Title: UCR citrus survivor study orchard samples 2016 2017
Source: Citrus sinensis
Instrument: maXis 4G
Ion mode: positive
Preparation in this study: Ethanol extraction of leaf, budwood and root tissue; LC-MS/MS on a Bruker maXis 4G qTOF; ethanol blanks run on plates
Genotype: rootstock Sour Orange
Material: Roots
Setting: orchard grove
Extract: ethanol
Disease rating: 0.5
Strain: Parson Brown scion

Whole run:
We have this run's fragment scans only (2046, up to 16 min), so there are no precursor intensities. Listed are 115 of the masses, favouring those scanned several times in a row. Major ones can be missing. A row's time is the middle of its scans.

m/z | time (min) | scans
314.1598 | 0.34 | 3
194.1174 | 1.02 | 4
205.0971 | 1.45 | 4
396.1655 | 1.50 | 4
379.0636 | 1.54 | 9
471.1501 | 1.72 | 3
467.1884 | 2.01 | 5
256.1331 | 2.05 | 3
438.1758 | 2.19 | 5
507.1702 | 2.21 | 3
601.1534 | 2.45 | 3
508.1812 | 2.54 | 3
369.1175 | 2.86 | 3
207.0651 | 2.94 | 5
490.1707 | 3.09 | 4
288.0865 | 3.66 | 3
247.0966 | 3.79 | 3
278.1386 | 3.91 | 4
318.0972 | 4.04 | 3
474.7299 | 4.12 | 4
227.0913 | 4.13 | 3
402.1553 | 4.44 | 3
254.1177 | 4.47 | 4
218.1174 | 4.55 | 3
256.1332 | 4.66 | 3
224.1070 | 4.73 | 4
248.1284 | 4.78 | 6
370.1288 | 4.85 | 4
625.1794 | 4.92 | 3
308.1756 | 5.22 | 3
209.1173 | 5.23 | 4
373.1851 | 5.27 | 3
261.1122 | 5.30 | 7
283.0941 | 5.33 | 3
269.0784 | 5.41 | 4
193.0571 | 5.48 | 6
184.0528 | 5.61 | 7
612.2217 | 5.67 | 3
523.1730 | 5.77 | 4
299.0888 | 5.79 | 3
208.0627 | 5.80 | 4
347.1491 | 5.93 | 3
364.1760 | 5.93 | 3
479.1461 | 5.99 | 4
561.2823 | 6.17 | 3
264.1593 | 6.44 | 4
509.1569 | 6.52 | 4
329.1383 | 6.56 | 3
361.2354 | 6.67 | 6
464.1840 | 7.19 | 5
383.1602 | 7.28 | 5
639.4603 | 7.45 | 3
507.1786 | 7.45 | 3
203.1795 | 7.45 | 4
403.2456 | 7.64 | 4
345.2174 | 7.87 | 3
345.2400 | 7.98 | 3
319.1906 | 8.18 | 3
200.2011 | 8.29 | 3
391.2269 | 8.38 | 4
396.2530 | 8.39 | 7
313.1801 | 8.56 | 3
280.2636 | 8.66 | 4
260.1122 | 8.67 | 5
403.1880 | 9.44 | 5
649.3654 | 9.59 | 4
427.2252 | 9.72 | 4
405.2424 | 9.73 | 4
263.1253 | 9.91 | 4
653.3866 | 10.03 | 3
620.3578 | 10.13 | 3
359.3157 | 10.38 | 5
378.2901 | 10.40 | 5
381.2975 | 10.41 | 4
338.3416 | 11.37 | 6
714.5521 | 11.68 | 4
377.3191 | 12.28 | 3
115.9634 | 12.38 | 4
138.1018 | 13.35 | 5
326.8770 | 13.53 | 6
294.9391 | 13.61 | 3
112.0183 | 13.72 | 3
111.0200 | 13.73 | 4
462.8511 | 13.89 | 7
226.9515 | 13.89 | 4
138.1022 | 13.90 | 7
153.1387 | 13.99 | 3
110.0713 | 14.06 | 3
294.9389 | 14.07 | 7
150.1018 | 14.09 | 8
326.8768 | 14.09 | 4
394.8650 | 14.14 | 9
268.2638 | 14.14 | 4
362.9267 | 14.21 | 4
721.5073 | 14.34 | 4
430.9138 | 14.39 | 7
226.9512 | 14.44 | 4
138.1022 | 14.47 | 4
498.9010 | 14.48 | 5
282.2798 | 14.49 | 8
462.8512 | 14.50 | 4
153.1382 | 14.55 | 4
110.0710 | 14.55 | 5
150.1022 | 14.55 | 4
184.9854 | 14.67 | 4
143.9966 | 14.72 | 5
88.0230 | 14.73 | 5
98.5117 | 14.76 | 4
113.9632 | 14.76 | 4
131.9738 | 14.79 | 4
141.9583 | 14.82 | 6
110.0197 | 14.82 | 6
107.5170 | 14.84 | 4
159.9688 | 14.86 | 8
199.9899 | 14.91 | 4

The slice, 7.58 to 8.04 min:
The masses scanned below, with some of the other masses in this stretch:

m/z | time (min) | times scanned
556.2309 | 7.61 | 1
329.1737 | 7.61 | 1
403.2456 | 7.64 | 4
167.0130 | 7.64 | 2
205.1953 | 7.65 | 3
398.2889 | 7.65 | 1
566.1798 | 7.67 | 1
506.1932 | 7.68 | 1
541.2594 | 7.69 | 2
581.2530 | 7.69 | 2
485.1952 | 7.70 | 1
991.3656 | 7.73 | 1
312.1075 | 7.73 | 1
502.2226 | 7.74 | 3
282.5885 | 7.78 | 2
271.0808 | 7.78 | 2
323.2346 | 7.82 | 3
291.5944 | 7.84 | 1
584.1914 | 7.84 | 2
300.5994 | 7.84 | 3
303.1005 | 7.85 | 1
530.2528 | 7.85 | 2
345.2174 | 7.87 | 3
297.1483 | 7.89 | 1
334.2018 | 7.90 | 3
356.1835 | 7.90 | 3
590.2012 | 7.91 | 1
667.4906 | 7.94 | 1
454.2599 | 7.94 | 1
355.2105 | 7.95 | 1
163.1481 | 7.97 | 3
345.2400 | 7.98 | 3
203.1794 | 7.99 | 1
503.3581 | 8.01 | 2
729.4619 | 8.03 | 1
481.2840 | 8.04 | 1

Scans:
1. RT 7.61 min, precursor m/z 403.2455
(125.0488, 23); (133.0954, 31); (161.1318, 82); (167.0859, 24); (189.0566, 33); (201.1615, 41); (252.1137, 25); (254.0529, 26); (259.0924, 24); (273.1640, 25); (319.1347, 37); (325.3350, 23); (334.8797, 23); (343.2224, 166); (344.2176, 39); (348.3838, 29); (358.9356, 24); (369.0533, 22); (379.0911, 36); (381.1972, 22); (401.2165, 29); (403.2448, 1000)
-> Best ion formula, uncertain: C22H36NaO5+.

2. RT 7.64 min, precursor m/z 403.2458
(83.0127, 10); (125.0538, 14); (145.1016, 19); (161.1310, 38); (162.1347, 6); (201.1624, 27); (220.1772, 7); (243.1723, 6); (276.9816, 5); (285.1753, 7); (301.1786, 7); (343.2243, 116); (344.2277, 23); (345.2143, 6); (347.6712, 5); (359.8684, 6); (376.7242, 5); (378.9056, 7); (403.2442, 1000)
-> C22H36NaO5+; most likely C22H36O5 as [M+Na]+. No structure assigned.
Annotated peaks:
  83.0127: C4H3O2+
  145.1016: C11H13+
  343.2243: C20H32NaO3+ loss of C2H4O2
  403.2442: C22H36NaO5+ (precursor)

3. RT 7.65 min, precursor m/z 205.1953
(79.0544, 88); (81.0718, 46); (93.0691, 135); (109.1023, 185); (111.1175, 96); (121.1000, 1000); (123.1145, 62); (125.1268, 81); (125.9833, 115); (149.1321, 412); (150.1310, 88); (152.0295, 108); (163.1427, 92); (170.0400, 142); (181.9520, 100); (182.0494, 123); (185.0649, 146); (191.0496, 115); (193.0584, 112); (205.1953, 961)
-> The ion is C15H25+.
Annotated peaks:
  79.0544: C6H7+
  93.0691: C7H9+
  109.1023: C8H13+ loss of C7H12
  111.1175: C8H15+ loss of C7H10
  121.1000: C9H13+ loss of C6H12
  149.1321: C11H17+ loss of C4H8
  205.1953: C15H25+ (precursor)

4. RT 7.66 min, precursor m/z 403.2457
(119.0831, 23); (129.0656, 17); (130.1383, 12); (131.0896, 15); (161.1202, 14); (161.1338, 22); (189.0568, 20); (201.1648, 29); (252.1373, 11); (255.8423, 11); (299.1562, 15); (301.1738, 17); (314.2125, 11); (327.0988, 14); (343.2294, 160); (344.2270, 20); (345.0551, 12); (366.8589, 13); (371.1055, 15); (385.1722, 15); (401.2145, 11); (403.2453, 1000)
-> The ion is C22H36NaO5+. A better scan would help confirm this.

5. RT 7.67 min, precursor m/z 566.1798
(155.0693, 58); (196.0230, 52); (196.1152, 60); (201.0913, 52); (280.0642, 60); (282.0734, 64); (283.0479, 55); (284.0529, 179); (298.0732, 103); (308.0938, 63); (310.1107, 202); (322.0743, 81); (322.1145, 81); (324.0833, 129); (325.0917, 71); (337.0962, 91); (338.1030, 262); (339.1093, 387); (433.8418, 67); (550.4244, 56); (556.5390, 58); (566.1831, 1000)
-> The ion is C33H28NO8+. This ion alone may not settle the call.
Annotated peaks:
  155.0693: C8H11O3+
  196.0230: C8H6NO5+
  201.0913: C13H13O2+
  298.0732: C16H12NO5+
  308.0938: C18H14NO4+
  325.0917: C15H17O8+
  338.1030: C19H16NO5+
  566.1831: C33H28NO8+ (precursor)

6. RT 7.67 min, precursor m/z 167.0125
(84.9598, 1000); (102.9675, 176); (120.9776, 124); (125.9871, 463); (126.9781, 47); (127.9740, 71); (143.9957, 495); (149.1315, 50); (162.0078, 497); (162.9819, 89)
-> Likely inorganic or metal-containing ion.

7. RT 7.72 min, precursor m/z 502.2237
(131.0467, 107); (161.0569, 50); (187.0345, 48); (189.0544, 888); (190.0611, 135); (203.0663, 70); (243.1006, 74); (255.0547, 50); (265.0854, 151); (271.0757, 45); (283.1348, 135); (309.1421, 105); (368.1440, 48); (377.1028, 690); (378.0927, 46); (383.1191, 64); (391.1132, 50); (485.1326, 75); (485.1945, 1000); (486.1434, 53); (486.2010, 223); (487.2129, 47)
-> C30H32NO6+; most likely C30H28O6 as [M+NH4]+. No structure assigned.
Annotated peaks:
  189.0544: C11H9O3+
  243.1006: C15H15O3+
  265.0854: C17H13O3+
  271.0757: C19H11O2+
  368.1440: C28H18N+
  377.1028: C22H17O6+
  485.1945: C30H29O6+ loss of NH3

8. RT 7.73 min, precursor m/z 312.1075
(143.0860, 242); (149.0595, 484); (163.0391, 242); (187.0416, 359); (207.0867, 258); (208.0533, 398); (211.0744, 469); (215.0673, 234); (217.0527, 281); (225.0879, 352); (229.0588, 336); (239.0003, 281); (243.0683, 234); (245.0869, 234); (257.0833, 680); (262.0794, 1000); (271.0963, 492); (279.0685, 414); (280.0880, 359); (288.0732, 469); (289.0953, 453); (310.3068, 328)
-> Small ions: 143.0860 C11H11+.

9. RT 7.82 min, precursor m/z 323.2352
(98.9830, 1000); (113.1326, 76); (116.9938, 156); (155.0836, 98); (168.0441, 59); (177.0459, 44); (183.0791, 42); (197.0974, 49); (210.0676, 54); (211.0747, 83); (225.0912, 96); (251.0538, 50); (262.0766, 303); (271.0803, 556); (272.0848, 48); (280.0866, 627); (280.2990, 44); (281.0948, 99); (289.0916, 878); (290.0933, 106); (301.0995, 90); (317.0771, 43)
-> [M+H]+ of C16H35O4P; best candidate, uncertain: Bis(2-ethylhexyl) phosphate, CCCCC(CC)COP(=O)(O)OCC(CC)CCCC. Some main peaks are unassigned, so the spectrum may be mixed.

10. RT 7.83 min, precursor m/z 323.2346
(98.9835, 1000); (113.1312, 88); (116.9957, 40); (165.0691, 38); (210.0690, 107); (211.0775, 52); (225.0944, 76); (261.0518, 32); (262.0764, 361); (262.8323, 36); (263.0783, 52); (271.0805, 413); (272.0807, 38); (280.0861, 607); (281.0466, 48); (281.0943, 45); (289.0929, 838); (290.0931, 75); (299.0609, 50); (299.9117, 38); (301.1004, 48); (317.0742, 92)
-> [M+H]+ of C16H35O4P; best candidate, uncertain: Bis(2-ethylhexyl) phosphate, CCCCC(CC)COP(=O)(O)OCC(CC)CCCC. Some main peaks are unassigned, so the spectrum may be mixed.

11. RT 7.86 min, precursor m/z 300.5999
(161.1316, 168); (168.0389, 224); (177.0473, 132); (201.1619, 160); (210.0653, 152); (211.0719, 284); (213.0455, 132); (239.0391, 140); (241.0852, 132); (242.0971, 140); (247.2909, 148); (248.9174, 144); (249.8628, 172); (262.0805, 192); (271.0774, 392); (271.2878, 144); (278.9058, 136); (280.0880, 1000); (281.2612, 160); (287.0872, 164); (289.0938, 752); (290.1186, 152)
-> Unknown.

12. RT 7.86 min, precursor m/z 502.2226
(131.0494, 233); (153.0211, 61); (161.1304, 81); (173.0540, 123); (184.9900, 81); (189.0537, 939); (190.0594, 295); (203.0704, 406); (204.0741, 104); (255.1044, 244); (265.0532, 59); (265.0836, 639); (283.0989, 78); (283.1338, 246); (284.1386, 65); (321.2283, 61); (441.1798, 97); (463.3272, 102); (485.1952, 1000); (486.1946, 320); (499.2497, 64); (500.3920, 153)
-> The ion is C30H32NO6+. Likely class: Coumarins and derivatives.
Annotated peaks:
  131.0494: C9H7O+
  189.0537: C11H9O3+
  203.0704: C12H11O3+
  265.0836: C17H13O3+
  283.1338: C18H19O3+
  485.1952: C30H29O6+ loss of NH3
  486.1946: C29H28NO6+ loss of CH4

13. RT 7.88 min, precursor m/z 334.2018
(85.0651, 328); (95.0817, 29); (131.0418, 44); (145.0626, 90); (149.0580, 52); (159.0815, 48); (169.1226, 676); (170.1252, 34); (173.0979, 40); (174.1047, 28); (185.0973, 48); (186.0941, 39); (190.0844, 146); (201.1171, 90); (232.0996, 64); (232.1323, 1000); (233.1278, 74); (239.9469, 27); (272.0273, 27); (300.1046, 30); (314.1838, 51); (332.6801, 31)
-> C19H28NO4+; most likely C19H27NO4 as [M+H]+. No structure assigned.
Annotated peaks:
  85.0651: C5H9O+
  159.0815: C11H11O+
  169.1226: C10H17O2+
  185.0973: C13H13O+
  190.0844: C11H12NO2+
  232.1323: C14H18NO2+

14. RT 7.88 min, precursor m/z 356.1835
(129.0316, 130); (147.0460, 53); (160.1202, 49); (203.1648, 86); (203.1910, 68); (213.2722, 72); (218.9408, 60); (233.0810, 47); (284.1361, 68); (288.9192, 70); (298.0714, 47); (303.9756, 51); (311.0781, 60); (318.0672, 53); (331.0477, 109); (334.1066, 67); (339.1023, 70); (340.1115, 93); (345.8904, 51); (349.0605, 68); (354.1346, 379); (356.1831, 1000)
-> Comes out with scan 13, and the two masses fit one molecule, C19H27NO4, as [M+H]+ there and [M+Na]+ here. That would make the ion C19H27NNaO4+.

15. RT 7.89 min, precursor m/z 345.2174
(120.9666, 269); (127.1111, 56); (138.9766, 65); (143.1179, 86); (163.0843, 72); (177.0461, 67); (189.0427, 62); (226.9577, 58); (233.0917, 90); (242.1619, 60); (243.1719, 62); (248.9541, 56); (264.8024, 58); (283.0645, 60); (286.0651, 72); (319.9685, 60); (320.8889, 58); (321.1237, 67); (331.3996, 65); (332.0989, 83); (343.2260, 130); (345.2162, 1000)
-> Appears at about the same time as scan 9, and the two masses fit one molecule, C16H35O4P, as [M+H]+ there and [M+Na]+ here. So this ion is probably C16H35NaO4P+.

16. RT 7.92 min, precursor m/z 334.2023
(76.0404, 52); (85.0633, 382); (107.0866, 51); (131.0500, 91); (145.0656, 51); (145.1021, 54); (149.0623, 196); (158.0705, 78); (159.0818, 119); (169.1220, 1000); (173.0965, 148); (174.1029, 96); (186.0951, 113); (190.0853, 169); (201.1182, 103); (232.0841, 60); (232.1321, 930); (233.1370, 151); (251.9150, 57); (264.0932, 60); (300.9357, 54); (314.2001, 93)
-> C19H28NO4+; most likely C19H27NO4 as [M+H]+. No structure assigned.
Annotated peaks:
  76.0404: C2H6NO2+
  85.0633: C5H9O+
  107.0866: C8H11+
  131.0500: C9H7O+
  145.0656: C10H9O+
  145.1021: C11H13+
  169.1220: C10H17O2+
  173.0965: C12H13O+
  190.0853: C11H12NO2+
  232.1321: C14H18NO2+

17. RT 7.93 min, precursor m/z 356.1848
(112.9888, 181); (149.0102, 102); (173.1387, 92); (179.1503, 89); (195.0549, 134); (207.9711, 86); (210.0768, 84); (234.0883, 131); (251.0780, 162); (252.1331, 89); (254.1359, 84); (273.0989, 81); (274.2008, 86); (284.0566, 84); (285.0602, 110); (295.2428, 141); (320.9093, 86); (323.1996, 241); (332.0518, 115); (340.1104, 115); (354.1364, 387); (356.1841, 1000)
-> Appears at about the same time as scan 13, and together they fit one molecule, C19H27NO4, as [M+H]+ there and [M+Na]+ here. That would make the ion C19H27NNaO4+.

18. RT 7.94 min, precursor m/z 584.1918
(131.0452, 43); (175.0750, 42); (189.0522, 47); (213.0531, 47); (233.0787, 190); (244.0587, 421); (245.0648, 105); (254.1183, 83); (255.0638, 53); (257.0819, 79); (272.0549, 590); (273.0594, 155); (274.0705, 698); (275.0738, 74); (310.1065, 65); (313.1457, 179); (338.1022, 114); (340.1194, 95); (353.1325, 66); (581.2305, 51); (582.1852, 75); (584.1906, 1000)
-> The ion is C33H30NO9+.
Annotated peaks:
  175.0750: C11H11O2+
  213.0531: C13H9O3+
  233.0787: C13H13O4+
  244.0587: C13H10NO4+
  254.1183: C16H16NO2+
  255.0638: C15H11O4+
  257.0819: C15H13O4+
  272.0549: C14H10NO5+
  274.0705: C14H12NO5+
  310.1065: C18H16NO4+
  338.1022: C19H16NO5+
  340.1194: C19H18NO5+
  353.1325: C28H17+
  584.1906: C33H30NO9+ (precursor)

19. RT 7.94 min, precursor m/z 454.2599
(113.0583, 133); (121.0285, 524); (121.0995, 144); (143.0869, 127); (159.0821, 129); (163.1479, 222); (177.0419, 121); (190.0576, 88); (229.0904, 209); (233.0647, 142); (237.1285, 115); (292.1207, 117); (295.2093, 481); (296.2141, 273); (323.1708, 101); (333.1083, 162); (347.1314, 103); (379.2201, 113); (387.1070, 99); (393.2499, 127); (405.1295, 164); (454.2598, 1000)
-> Small ions: 163.1479 C12H19+.

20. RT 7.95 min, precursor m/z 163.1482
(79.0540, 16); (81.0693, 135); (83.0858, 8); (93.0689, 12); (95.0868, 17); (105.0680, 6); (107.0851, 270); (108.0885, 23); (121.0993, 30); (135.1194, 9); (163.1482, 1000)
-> The ion is C12H19+.
Annotated peaks:
  79.0540: C6H7+ loss of C6H12
  81.0693: C6H9+ loss of C6H10
  93.0689: C7H9+ loss of C5H10
  95.0868: C7H11+ loss of C5H8
  107.0851: C8H11+ loss of C4H8
  163.1482: C12H19+ (precursor)

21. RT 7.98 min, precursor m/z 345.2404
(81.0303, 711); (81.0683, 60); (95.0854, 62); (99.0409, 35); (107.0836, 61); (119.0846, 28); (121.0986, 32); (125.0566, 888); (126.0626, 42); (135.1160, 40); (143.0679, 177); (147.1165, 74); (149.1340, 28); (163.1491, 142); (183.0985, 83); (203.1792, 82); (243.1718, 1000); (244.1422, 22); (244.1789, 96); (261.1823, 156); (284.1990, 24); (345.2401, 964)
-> C20H34NaO3+; most likely C20H34O3 as [M+Na]+. No structure assigned.
Annotated peaks:
  81.0303: C3H6NaO+
  95.0854: C7H11+
  125.0566: C5H10NaO2+
  135.1160: C10H15+
  143.0679: C5H12NaO3+
  147.1165: C11H15+
  163.1491: C12H19+
  183.0985: C8H16NaO3+
  203.1792: C15H23+
  345.2401: C20H34NaO3+ (precursor)
Structure candidates for C20H34O3 [M+Na]+, most likely first:
  CC(C)CC(=O)OC1CC2(C)OC(C)(C)C1CC1C(C)CCC12 (0.11)
  CC1=CCC2(C)CCC(O)(C(C)C)C2C(OC(=O)CC(C)C)C1 (0.05)
  CCC(C)C(=O)OC(C)(C)C12CC3CC(C1)C(C(C)(C)O)(C3)C2 (0.04)
  none of these (0.80)

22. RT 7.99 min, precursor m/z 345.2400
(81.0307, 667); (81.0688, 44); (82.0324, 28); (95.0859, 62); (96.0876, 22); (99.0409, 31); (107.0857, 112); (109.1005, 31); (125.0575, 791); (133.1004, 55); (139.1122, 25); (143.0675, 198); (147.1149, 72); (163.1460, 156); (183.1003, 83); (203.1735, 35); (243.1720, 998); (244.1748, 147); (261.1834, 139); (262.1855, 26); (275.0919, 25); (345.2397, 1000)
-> C20H34NaO3+; most likely C20H34O3 as [M+Na]+. No structure assigned.
Annotated peaks:
  81.0307: C3H6NaO+
  95.0859: C7H11+
  107.0857: C8H11+
  125.0575: C5H10NaO2+
  133.1004: C10H13+
  143.0675: C5H12NaO3+
  345.2397: C20H34NaO3+ (precursor)
Structure candidates for C20H34O3 [M+Na]+, most likely first:
  CC(C)CC(=O)OC1CC2(C)OC(C)(C)C1CC1C(C)CCC12 (0.11)
  CC1=CCC2(C)CCC(O)(C(C)C)C2C(OC(=O)CC(C)C)C1 (0.05)
  CCC(C)C(=O)OC(C)(C)C12CC3CC(C1)C(C(C)(C)O)(C3)C2 (0.04)
  none of these (0.80)

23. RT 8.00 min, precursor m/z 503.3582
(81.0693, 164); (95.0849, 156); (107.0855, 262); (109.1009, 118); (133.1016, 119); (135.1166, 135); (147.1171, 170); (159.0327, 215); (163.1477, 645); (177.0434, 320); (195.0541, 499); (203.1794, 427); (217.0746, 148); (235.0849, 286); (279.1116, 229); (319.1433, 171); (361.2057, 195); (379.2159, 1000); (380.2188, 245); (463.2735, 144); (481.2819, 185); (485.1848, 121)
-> Small ions: 147.1171 C11H15+, 135.1166 C10H15+, 133.1016 C10H13+, 109.1009 C8H13+, 107.0855 C8H11+.

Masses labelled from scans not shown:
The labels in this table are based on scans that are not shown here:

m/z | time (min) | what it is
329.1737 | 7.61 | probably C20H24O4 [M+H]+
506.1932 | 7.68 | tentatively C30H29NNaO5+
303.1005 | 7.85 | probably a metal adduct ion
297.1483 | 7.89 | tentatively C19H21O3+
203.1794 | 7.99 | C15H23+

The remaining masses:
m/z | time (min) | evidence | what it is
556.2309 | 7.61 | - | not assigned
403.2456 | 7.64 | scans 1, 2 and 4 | probably C22H36O5 [M+Na]+
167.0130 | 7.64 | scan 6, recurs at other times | probably an inorganic or metal-containing ion (perhaps background, or a peak's tail)
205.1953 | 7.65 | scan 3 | C15H25+
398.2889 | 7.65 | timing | probably [M+NH4]+ of the molecule that gives 403.2456 (C22H36O5)
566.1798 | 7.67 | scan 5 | probably C33H28NO8+
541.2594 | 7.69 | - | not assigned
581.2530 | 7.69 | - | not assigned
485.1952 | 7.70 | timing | probably [M+H]+ of the molecule that gives 502.2226 (C30H28O6)
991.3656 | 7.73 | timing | probably [2M+Na]+ of the molecule that gives 502.2226 (C30H28O6)
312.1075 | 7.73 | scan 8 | not assigned
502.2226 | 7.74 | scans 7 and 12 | probably C30H28O6 [M+NH4]+
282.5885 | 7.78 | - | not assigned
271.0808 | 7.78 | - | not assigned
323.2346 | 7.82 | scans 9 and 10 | tentatively Bis(2-ethylhexyl) phosphate, C16H35O4P [M+H]+ (the spectrum may be mixed), usually a lab contaminant
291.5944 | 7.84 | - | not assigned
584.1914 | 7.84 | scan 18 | C33H30NO9+
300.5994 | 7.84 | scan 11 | not assigned
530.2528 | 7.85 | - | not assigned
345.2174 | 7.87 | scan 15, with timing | probably [M+Na]+ of the molecule that gives 323.2346 (tentatively Bis(2-ethylhexyl) phosphate), usually a lab contaminant
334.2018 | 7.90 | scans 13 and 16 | probably C19H27NO4 [M+H]+
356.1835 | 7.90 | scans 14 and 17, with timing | probably [M+Na]+ of the molecule that gives 334.2018 (C19H27NO4)
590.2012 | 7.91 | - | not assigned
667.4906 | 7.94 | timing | probably [2M+Na]+ of the molecule that gives 345.2400 (C20H34O3)
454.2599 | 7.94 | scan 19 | not assigned
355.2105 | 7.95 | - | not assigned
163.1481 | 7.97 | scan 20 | C12H19+
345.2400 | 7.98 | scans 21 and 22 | probably C20H34O3 [M+Na]+
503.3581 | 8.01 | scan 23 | not assigned
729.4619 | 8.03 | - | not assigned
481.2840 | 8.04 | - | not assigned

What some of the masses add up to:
- At 7.64 min, 2 masses probably come from one molecule, C22H36O5: 403.2456 [M+Na]+ and 398.2889 [M+NH4]+.
- At 7.74 min, 3 masses probably come from one molecule, C30H28O6: 502.2226 [M+NH4]+, 485.1952 [M+H]+ and 991.3656 [2M+Na]+.
- At 7.82 min, 2 masses probably come from one molecule, tentatively Bis(2-ethylhexyl) phosphate (C16H35O4P), usually a lab contaminant: 323.2346 [M+H]+ and 345.2174 [M+Na]+.
- At 7.90 min, 2 masses probably come from one molecule, C19H27NO4: 334.2018 [M+H]+ and 356.1835 [M+Na]+.
- At 7.98 min, 2 masses probably come from one molecule, C20H34O3: 345.2400 [M+Na]+ and 667.4906 [2M+Na]+.